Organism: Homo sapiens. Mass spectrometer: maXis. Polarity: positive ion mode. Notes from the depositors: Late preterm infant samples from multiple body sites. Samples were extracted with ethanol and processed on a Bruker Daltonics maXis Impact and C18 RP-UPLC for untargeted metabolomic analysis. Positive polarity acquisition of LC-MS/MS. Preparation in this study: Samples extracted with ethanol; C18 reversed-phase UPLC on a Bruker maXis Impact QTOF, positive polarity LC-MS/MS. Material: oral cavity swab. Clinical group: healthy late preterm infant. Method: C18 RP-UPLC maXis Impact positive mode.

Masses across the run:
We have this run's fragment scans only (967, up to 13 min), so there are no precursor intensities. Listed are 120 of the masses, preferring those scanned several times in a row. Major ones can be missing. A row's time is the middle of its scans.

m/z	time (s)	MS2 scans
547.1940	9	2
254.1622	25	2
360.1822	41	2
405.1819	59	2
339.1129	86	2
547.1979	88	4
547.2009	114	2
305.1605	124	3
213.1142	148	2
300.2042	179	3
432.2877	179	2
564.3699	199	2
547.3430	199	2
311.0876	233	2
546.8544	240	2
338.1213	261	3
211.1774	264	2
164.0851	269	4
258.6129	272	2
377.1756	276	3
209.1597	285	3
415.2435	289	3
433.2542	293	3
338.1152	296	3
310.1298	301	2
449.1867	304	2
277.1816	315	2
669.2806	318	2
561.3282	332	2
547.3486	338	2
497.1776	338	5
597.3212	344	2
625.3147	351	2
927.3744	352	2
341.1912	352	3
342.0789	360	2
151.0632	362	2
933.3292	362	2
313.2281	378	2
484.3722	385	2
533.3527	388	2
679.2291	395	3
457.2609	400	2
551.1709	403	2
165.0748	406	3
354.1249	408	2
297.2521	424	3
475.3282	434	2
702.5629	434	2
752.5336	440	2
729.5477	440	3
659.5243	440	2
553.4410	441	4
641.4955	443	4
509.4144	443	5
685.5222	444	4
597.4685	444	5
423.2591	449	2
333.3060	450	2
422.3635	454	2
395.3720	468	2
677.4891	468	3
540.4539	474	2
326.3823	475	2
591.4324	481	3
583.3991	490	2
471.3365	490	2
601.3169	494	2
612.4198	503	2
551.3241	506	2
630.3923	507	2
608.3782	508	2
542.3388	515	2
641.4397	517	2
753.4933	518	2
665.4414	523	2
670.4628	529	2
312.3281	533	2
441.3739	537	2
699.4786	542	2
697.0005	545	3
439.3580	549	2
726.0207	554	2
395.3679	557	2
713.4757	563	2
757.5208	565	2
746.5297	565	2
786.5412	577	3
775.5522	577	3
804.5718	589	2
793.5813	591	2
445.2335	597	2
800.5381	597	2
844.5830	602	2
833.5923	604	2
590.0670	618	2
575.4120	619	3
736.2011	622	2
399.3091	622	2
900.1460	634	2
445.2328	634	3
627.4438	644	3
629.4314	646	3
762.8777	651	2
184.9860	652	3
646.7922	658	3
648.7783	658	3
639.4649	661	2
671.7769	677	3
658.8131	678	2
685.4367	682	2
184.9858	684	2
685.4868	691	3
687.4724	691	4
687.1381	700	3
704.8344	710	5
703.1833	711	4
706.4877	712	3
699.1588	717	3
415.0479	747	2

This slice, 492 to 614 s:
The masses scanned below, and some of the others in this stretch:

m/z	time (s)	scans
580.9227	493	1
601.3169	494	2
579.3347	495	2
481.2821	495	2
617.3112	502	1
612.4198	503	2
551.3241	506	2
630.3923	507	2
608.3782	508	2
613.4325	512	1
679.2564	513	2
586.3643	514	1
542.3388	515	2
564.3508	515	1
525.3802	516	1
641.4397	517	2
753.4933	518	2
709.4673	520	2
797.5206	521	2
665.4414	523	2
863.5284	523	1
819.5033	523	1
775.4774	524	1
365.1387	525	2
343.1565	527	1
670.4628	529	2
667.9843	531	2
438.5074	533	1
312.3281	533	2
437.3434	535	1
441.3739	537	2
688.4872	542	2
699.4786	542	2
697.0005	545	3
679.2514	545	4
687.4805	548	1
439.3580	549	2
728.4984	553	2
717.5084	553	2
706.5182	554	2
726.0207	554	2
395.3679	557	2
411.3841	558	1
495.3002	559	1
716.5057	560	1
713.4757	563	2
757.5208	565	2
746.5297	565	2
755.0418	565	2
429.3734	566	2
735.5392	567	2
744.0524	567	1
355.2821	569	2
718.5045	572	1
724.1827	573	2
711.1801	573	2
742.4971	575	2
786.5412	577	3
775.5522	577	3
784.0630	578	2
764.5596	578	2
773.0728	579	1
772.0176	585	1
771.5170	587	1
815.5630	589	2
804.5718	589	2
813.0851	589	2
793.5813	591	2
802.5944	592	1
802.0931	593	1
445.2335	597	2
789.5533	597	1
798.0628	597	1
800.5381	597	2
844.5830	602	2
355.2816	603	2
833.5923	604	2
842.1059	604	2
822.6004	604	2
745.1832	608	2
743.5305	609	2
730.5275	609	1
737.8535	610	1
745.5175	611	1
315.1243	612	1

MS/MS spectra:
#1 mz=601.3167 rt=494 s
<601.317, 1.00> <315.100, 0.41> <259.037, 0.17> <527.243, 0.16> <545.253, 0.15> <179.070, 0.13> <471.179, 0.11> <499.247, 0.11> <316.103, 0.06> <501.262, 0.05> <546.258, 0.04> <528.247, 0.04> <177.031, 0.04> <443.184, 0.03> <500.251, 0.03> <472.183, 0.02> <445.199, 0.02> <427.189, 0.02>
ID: C28H51NaO10P+; most likely C28H51O10P as [M+Na]+. No structure assigned. A better scan would help confirm this. Estimated probability 0.77.
Annotated peaks: 427.189 C19H33NaO7P+; 443.184 C19H33NaO8P+; 471.179 C20H33NaO9P+; 527.243 C24H41NaO9P+ loss of C4H10O; 545.253 C24H43NaO10P+ loss of C4H8; 601.317 precursor

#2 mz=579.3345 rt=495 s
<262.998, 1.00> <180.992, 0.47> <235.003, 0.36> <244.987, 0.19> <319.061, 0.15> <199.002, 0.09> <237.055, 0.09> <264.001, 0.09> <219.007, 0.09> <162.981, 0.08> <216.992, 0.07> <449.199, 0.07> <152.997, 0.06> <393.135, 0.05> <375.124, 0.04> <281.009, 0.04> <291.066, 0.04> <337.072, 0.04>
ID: Appears at about the same time as scan 1, and together they fit one molecule, C28H51O10P, as [M+Na]+ there and [M+H]+ here. The ion is then C28H52O10P+.

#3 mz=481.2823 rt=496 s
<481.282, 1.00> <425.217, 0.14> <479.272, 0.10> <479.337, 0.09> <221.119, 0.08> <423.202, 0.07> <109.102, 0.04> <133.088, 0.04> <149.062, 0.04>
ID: Ion formula probably C32H37N2O2+. A better scan would help confirm this.

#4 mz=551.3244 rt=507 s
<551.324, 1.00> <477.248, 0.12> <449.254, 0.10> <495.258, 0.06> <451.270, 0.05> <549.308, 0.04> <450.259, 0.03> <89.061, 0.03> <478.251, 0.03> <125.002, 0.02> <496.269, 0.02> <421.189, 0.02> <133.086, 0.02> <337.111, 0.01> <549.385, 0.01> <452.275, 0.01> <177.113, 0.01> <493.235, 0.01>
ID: Ion formula probably C33H44FN2O4+. A better scan would help confirm this. Estimated probability 0.73.
Annotated peaks: 421.189 C25H26FN2O3+; 449.254 C29H34FO3+; 451.270 C29H36FO3+; 477.248 C30H34FO4+ loss of C3H10N2; 551.324 precursor
Candidates for C33H43FN2O4 [M+H]+, with the chance of each: 0.27 Cc1nc2c(cc(C3CCC(C)(C)CC3)n2C)c(-c2cc(F)c3c(c2C)CCCO3)c1C(OC(C)(C)C)C(=O)O; 0.73 not listed

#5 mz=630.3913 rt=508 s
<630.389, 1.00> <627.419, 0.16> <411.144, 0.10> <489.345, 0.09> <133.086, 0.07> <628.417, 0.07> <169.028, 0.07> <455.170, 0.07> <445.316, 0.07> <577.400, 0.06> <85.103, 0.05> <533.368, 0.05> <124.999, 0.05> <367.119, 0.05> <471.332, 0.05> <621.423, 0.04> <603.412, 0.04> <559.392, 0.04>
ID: By mass alone: 85.103 C6H13+. No formula scored well. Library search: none.

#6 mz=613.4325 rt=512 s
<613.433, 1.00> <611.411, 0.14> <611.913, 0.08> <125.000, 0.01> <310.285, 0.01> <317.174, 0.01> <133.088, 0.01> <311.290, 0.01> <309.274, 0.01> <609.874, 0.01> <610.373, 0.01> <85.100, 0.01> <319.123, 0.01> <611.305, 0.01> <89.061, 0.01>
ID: Ion formula probably C32H62NaO9+. Another ion of the same compound would help confirm this.

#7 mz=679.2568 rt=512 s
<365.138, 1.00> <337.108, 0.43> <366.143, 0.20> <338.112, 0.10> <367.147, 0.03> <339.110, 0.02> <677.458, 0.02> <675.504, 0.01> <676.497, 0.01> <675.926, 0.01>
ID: Ranked ion formulas (unconfirmed): C33H43O15+, score 0.28. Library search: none.

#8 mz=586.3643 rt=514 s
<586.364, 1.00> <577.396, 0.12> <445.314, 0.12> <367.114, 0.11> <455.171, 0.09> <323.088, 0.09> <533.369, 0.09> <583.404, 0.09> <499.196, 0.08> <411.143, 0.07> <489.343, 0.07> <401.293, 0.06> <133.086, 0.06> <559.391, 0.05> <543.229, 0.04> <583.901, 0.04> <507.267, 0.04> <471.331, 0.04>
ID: No formula scored well. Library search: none.

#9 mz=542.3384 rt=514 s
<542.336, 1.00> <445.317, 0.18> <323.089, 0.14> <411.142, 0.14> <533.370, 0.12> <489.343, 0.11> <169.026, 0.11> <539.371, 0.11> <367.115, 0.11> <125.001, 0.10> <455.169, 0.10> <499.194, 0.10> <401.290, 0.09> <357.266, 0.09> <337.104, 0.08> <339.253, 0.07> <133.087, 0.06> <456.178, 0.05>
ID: No formula scored well. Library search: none.

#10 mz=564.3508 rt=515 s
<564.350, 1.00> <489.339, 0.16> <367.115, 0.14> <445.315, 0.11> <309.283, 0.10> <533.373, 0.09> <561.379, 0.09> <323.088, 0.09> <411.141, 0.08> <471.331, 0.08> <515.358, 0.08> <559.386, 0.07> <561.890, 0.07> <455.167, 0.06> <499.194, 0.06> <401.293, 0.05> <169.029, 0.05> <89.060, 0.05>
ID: By mass alone: 89.060 C4H9O2+. Often a marker: 89.060 (polyethylene glycol unit); isomers are possible. No formula scored well. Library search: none.

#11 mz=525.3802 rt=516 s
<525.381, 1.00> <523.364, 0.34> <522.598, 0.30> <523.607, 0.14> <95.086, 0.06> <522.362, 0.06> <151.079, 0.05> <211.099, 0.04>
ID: Ion formula probably C28H54NaO7+. A better scan would help confirm this.

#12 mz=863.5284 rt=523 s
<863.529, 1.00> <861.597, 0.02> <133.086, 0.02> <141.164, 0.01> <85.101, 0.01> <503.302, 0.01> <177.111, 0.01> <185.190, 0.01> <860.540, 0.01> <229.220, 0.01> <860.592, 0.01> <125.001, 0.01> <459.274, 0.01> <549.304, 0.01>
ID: By mass alone: 141.164 C10H21+, 85.101 C6H13+. No formula scored well. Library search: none.

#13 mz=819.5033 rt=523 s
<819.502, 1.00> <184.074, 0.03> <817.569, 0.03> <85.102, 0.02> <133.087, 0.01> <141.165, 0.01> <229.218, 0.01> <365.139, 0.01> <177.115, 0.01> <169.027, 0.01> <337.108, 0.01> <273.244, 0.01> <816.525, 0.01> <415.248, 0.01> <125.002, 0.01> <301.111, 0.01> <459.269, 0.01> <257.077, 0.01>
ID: By mass alone: 141.165 C10H21+, 85.102 C6H13+. No formula scored well. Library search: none.

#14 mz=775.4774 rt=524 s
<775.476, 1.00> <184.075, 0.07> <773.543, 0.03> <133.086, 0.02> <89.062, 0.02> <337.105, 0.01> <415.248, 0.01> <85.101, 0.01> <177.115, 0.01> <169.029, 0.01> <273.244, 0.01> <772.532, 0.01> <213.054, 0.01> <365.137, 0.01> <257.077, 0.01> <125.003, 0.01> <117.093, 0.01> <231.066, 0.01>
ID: By mass alone: 117.093 C6H13O2+, 85.101 C6H13+. No formula scored well. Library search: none.

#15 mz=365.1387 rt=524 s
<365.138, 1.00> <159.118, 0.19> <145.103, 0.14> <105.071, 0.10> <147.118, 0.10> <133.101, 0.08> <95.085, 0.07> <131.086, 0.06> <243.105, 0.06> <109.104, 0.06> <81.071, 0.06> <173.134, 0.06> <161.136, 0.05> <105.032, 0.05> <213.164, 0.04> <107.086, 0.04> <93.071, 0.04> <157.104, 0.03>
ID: Tentatively Di(propylene glycol) dibenzoate, CC(COCC(C)OC(=O)c1ccccc1)OC(=O)c1ccccc1 (C20H22O5, [M+Na]+). Estimated probability 0.54. Likely class: Benzene and substituted derivatives. Another ion of the same compound would help confirm this.
Annotated peaks: 81.071 C6H9+; 93.071 C7H9+; 105.071 C8H9+; 107.086 C8H11+; 131.086 C10H11+; 133.101 C10H13+; 145.103 C11H13+; 147.118 C11H15+; 159.118 C12H15+; 173.134 C13H17+; 243.105 C15H15O3+; 365.138 precursor

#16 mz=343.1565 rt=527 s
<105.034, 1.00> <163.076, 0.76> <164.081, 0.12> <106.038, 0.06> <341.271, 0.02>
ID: Tentatively Di(propylene glycol) dibenzoate, CC(COCC(C)OC(=O)c1ccccc1)OC(=O)c1ccccc1 (C20H22O5, [M+H]+). Estimated probability 0.61. Likely class: Benzene and substituted derivatives.
Annotated peaks: 105.034 C7H5O+; 163.076 C10H11O2+
Candidates for C20H22O5 [M+H]+, with the chance of each: 0.61 Di(propylene glycol) dibenzoate, CC(COCC(C)OC(=O)c1ccccc1)OC(=O)c1ccccc1; 0.11 2-(2-benzoyloxypropoxy)propyl benzoate, CC(COC(=O)c1ccccc1)OCC(C)OC(=O)c1ccccc1; 0.10 3-(3-benzoyloxypropoxy)propyl benzoate, O=C(OCCCOCCCOC(=O)c1ccccc1)c1ccccc1; 0.09 2-(1-benzoyloxypropan-2-yloxy)propyl benzoate, CC(COC(=O)c1ccccc1)OC(C)COC(=O)c1ccccc1; 0.09 not listed

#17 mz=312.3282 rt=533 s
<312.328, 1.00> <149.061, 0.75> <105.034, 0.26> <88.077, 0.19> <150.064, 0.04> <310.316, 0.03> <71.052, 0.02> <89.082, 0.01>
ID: The ion is C20H42NO+. A better scan would help confirm this.

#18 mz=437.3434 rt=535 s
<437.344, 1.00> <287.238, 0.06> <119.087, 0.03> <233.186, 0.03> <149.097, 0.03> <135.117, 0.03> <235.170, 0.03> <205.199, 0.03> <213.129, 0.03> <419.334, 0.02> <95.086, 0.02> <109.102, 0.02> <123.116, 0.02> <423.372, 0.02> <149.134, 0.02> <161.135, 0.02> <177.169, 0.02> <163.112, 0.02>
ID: Ion formula probably C30H45O2+. Estimated probability 0.78.
Annotated peaks: 95.086 C7H11+; 109.102 C8H13+; 119.087 C9H11+; 123.116 C9H15+; 135.117 C10H15+; 149.097 C10H13O+; 149.134 C11H17+; 163.112 C11H15O+; 213.129 C15H17O+; 235.170 C15H23O2+; 287.238 C20H31O+; 419.334 C30H43O+ loss of H2O; 437.344 precursor

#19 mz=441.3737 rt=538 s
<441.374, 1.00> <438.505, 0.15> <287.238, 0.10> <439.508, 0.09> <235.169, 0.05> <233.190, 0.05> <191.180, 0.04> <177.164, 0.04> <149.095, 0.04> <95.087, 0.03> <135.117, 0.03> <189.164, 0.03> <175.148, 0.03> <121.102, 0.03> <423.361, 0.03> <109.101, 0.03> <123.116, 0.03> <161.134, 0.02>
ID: The ion is C30H49O2+. Estimated probability 1.00. Likely class: Prenol lipids.
Annotated peaks: 95.087 C7H11+; 109.101 C8H13+; 121.102 C9H13+; 123.116 C9H15+; 135.117 C10H15+; 149.095 C10H13O+; 161.134 C12H17+; 175.148 C13H19+; 177.164 C13H21+; 189.164 C14H21+; 191.180 C14H23+; 233.190 C16H25O+; 235.169 C15H23O2+; 287.238 C20H31O+; 423.361 C30H47O+ loss of H2O; 441.374 precursor

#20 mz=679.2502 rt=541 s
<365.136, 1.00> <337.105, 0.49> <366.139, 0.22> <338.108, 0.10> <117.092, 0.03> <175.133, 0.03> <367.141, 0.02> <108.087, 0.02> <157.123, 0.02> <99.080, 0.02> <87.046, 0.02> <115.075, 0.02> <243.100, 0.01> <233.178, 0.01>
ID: Ranked ion formulas (unconfirmed): C29H43O18+, score 0.10. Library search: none.

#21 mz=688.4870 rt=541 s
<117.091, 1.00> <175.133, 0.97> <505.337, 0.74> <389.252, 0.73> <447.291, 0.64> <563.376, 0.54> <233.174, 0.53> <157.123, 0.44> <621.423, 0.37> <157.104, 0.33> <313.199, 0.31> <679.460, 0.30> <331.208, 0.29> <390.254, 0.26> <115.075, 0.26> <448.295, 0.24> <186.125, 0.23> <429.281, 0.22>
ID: No formula scored well. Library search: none.

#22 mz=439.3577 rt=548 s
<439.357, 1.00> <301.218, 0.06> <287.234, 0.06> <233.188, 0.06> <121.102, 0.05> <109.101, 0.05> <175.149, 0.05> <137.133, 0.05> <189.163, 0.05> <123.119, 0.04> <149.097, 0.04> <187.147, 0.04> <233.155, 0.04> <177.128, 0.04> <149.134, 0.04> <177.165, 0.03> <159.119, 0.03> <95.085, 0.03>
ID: C30H47O2+; most likely C30H46O2 as [M+H]+. No structure assigned. Estimated probability 0.82. Likely class: Prenol lipids.
Annotated peaks: 95.085 C7H11+; 109.101 C8H13+; 121.102 C9H13+; 123.119 C9H15+; 137.133 C10H17+; 149.097 C10H13O+; 149.134 C11H17+; 159.119 C12H15+; 175.149 C13H19+; 177.128 C12H17O+; 177.165 C13H21+; 187.147 C14H19+; 189.163 C14H21+; 233.155 C15H21O2+; 233.188 C16H25O+; 301.218 C20H29O2+; 439.357 precursor
Candidates for C30H46O2 [M+H]+, with the chance of each: 0.07 Olean-12-ene-3,11-dione, CC1(C)CCC2(C)CCC3(C)C(=CC(=O)C4C5(C)CCC(=O)C(C)(C)C5CCC43C)C2C1; 0.04 CC1(CO)CCC2(C)CCC3(C)C(=CC(=O)C4C5(C)CC=CC(C)(C)C5CCC43C)C2C1; 0.89 not listed

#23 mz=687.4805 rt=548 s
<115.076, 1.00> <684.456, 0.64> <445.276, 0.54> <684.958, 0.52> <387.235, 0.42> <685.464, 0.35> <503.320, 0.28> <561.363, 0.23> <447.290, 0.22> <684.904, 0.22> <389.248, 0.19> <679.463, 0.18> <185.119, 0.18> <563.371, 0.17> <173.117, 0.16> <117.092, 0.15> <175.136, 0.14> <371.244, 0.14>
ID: No formula scored well. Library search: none.

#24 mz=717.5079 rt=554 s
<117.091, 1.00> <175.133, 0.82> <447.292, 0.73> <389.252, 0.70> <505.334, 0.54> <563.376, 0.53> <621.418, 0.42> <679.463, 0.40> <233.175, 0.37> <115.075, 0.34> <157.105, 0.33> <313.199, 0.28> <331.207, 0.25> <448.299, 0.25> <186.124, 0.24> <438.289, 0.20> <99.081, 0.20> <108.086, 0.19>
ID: Ranked ion formulas (unconfirmed): C39H74O9P+, score 0.22; C46H69O6+, score 0.21. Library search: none.

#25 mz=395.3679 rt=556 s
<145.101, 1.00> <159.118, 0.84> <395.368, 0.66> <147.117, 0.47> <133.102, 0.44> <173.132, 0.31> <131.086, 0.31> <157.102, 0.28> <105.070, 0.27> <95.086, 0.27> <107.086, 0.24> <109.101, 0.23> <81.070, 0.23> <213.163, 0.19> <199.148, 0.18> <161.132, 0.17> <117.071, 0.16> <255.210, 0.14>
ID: Ion formula probably C29H47+. Estimated probability 0.88. Likely class: Steroids and steroid derivatives.
Annotated peaks: 81.070 C6H9+; 95.086 C7H11+; 105.070 C8H9+; 107.086 C8H11+; 109.101 C8H13+; 117.071 C9H9+; 131.086 C10H11+; 133.102 C10H13+; 145.101 C11H13+; 147.117 C11H15+; 157.102 C12H13+; 159.118 C12H15+; 161.132 C12H17+; 173.132 C13H17+; 199.148 C15H19+; 213.163 C16H21+; 255.210 C19H27+; 395.368 precursor
Candidates, with the chance of each: 0.19 Ikshusterol, CCC(CCC(C)C1CCC2C3C(O)C=C4CC(O)CCC4(C)C3CCC12C)C(C)C as [M+H-2H2O]+; 0.04 Stigmast-4-ene-3,6-diol, CCC(CCC(C)C1CCC2C3CC(O)C4=CC(O)CCC4(C)C3CCC12C)C(C)C as [M+H-2H2O]+; 0.04 CCC(CCC(C)C1CCC2C3C=CC4=CC=CCC4(C)C3CCC12C)C(C)C as [M+H]+; 0.73 not listed

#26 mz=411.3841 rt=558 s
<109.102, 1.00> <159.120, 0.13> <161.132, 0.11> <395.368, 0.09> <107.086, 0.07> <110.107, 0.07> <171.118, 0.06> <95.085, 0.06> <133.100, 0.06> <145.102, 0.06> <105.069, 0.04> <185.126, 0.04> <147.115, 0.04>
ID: C26H51O3+; most likely C26H50O3 as [M+H]+. No structure assigned. A better scan would help confirm this. Estimated probability 0.86.
Annotated peaks: 95.085 C7H11+; 105.069 C8H9+; 107.086 C8H11+; 109.102 C8H13+; 133.100 C10H13+; 145.102 C11H13+; 147.115 C11H15+; 161.132 C12H17+

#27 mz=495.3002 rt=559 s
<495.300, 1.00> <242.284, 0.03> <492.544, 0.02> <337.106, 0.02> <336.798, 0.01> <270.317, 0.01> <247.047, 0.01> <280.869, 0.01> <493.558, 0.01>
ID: The ion is C29H45NaO3P+. Another ion of the same compound would help confirm this.

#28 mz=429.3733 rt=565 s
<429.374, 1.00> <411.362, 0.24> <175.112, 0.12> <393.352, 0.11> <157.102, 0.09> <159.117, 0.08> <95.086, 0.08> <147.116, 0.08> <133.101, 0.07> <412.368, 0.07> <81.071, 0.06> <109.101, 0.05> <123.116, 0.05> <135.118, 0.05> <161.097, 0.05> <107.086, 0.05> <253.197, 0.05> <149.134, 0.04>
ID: [M+H]+ of C29H48O2; a weak lead is CCC(CCC(C)C1CCC2C3C(=O)C=C4CC(O)CCC4(C)C3CCC12C)C(C)C or something close to it. Estimated probability 0.51. Likely class: Steroids and steroid derivatives.
Annotated peaks: 81.071 C6H9+; 95.086 C7H11+; 107.086 C8H11+; 109.101 C8H13+; 123.116 C9H15+; 133.101 C10H13+; 135.118 C10H15+; 147.116 C11H15+; 149.134 C11H17+; 157.102 C12H13+; 159.117 C12H15+; 161.097 C11H13O+; 175.112 C12H15O+; 393.352 C29H45+ loss of 2 H2O; 411.362 C29H47O+ loss of H2O; 429.374 precursor
Candidates for C29H48O2 [M+H]+, with the chance of each: 0.35 CCC(CCC(C)C1CCC2C3C(=O)C=C4CC(O)CCC4(C)C3CCC12C)C(C)C; 0.07 CCC(CCC(C)C1CCC2C3C(C=O)=C4CC(O)CCC4(C)C3CCC12C)C(C)C; 0.05 Stigmastane-3,6-dione, CCC(CCC(C)C1CCC2C3CC(=O)C4CC(=O)CCC4(C)C3CCC12C)C(C)C; 0.53 not listed

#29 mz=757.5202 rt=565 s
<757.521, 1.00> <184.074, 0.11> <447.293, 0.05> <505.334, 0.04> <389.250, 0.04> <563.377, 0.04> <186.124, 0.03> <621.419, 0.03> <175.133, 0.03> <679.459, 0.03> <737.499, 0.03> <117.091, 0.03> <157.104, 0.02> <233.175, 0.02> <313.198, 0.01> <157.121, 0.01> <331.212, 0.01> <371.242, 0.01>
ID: Ion formula probably C42H75N2NaO6P+. Another ion of the same compound would help confirm this. Estimated probability 0.80.
Annotated peaks: 117.091 C6H13O2+; 157.121 C9H17O2+; 175.133 C9H19O3+; 186.124 C11H17NNa+; 757.521 precursor

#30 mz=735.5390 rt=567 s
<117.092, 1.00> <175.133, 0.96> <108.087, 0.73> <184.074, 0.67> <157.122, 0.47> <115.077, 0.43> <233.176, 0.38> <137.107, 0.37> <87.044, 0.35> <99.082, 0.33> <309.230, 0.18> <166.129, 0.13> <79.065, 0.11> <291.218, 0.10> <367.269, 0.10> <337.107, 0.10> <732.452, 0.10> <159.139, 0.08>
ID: Ion formula probably C42H76N2O6P+. A better scan would help confirm this. Estimated probability 0.79.
Annotated peaks: 87.044 C4H7O2+; 99.082 C6H11O+; 115.077 C6H11O2+; 117.092 C6H13O2+; 137.107 C8H13N2+; 157.122 C9H17O2+; 159.139 C9H19O2+; 175.133 C9H19O3+; 367.269 C17H40N2O4P+

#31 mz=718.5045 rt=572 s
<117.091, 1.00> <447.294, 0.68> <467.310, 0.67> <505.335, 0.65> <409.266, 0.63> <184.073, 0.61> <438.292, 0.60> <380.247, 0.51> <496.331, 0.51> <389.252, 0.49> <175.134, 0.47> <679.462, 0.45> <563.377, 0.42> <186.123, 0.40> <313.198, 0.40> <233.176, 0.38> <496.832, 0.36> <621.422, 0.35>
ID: Ranked ion formulas (unconfirmed): C38H73NO9P+, score 0.19. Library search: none.

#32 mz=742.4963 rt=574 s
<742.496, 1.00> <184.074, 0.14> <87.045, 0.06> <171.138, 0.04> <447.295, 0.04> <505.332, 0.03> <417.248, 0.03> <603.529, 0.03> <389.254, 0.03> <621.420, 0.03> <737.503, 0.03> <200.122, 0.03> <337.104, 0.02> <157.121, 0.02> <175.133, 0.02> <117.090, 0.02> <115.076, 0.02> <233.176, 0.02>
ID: By mass alone: 87.045 C4H7O2+. Ranked ion formulas (unconfirmed): C40H73NO9P+, score 0.09. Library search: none.

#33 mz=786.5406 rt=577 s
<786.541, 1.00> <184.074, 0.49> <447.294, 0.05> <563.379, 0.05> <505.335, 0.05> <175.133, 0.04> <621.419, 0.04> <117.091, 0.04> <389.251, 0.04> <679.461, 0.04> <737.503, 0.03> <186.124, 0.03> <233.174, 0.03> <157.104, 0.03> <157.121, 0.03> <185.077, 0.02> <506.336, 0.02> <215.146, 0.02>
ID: Ion formula probably C44H78NNaO7P+. Another ion of the same compound would help confirm this. Estimated probability 0.78.
Annotated peaks: 117.091 C6H13O2+; 157.121 C9H17O2+; 175.133 C9H19O3+; 186.124 C11H17NNa+; 233.174 C12H25O4+; 786.541 precursor

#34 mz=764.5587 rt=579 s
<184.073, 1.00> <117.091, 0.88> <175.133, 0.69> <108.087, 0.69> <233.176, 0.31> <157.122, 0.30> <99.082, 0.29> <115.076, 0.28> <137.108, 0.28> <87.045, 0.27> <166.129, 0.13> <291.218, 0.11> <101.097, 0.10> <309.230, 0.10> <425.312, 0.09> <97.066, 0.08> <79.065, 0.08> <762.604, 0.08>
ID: Lipid: PC O-36:6 (C44H78NO7P, [M+H]+). Only the total of carbons and double bonds is known.
Annotated peaks: 87.045 C4H7O2+; 97.066 C6H9O+; 99.082 C6H11O+; 101.097 C6H13O+; 115.076 C6H11O2+; 117.091 C6H13O2+; 157.122 C9H17O2+; 175.133 C9H19O3+; 184.073 C5H15NO4P+; 233.176 C12H25O4+

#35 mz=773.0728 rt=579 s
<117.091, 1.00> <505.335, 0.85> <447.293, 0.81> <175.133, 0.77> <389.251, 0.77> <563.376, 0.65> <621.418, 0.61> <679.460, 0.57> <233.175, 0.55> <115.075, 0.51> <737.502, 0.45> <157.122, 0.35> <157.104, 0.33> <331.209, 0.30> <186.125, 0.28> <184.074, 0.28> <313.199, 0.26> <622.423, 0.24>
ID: No formula scored well. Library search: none.

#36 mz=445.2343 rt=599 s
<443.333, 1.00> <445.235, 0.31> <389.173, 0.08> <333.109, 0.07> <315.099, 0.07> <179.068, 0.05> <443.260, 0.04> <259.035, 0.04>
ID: Ion formula probably C20H39NaO7P+. Much of the strong signal is not assigned to this ion.

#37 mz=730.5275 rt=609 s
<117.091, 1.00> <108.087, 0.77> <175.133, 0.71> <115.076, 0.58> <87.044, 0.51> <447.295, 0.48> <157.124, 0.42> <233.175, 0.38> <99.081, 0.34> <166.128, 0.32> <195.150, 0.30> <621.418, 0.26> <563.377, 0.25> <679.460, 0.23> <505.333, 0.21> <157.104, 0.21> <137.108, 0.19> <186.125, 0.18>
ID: By mass alone: 137.108 C8H13N2+, 87.044 C4H7O2+. No formula scored well. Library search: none.

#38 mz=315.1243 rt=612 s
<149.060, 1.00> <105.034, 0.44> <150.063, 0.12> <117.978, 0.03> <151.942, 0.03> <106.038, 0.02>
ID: [M+H]+ of C18H18O5; probably Diethylene glycol dibenzoate, O=C(OCCOCCOC(=O)c1ccccc1)c1ccccc1 or a near isomer. Estimated probability 0.89.
Annotated peaks: 105.034 C7H5O+; 149.060 C9H9O2+
Candidates for C18H18O5 [M+H]+, with the chance of each: 0.45 Diethylene glycol dibenzoate, O=C(OCCOCCOC(=O)c1ccccc1)c1ccccc1; 0.55 not listed

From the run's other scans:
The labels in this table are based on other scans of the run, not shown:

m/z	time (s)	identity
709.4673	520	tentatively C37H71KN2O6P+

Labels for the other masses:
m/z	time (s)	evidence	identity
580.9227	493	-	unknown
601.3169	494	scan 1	probably C28H51O10P [M+Na]+
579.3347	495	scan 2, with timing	probably [M+H]+ of the molecule that gives 601.3169 (C28H51O10P)
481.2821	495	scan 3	tentatively C32H37N2O2+
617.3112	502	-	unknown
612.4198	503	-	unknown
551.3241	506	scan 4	tentatively C33H44FN2O4+
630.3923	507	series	likely a PEG-type polymer or detergent, one of a series with steps of C2H4O
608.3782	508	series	likely a PEG-type polymer or detergent, one of a series with steps of C2H4O
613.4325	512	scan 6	tentatively C32H62NaO9+
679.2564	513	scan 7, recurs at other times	unknown (perhaps background, or a peak's tail)
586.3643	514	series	likely a PEG-type polymer or detergent, one of a series with steps of C2H4O
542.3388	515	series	likely a PEG-type polymer or detergent, one of a series with steps of C2H4O
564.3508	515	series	likely a PEG-type polymer or detergent, one of a series with steps of C2H4O
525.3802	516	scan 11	tentatively C28H54NaO7+
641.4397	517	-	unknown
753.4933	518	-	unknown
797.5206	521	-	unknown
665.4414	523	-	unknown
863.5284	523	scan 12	unknown
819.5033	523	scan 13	unknown
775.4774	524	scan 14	unknown
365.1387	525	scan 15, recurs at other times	tentatively Di(propylene glycol) dibenzoate, C20H22O5 [M+Na]+, usually a lab contaminant (perhaps background, or a peak's tail)
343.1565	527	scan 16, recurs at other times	tentatively Di(propylene glycol) dibenzoate, C20H22O5 [M+H]+, usually a lab contaminant (perhaps background, or a peak's tail)
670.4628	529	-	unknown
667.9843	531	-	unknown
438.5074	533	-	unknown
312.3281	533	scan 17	probably C20H42NO+
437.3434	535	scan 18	tentatively C30H45O2+
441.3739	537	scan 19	C30H49O2+
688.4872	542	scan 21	unknown
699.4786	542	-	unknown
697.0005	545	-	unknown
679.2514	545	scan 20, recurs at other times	unknown (perhaps background, or a peak's tail)
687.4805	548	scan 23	unknown
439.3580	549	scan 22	probably C30H46O2 [M+H]+
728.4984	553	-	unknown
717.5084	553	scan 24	unknown
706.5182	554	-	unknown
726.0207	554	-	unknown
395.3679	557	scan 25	tentatively C29H47+
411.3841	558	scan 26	probably C26H50O3 [M+H]+
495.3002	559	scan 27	probably C29H45NaO3P+
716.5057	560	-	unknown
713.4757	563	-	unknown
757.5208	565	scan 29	tentatively C42H75N2NaO6P+
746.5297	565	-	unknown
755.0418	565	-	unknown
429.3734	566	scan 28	tentatively CCC(CCC(C)C1CCC2C3C(=O)C=C4CC(O)CCC4(C)C3CCC12C)C(C)C or an isomer, C29H48O2 [M+H]+
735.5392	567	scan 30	tentatively C42H76N2O6P+
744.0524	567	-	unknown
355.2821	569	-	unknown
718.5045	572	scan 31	unknown
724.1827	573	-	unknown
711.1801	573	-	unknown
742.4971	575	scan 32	unknown
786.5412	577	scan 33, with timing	probably [M+Na]+ of the molecule that gives 764.5596 (PC O-36:6)
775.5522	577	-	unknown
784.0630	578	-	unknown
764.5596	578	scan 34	PC O-36:6, C44H78NO7P [M+H]+
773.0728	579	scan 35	unknown
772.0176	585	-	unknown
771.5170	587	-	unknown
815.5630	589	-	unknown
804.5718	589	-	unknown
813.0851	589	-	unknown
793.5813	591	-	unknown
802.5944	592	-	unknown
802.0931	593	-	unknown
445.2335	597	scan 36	tentatively C20H39NaO7P+ (the spectrum may be mixed)
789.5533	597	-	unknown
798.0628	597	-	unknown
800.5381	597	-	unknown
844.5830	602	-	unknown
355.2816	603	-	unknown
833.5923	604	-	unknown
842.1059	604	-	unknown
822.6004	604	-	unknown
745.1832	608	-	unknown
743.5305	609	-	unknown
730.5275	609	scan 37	unknown
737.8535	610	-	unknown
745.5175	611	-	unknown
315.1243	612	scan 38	likely Diethylene glycol dibenzoate or an isomer, C18H18O5 [M+H]+, usually a lab contaminant

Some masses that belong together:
- At 494 s, 2 masses probably come from one molecule, C28H51O10P: 601.3169 [M+Na]+ and 579.3347 [M+H]+.
- At 578 s, 2 masses probably come from one molecule, PC O-36:6 (C44H78NO7P): 764.5596 [M+H]+ and 786.5412 [M+Na]+.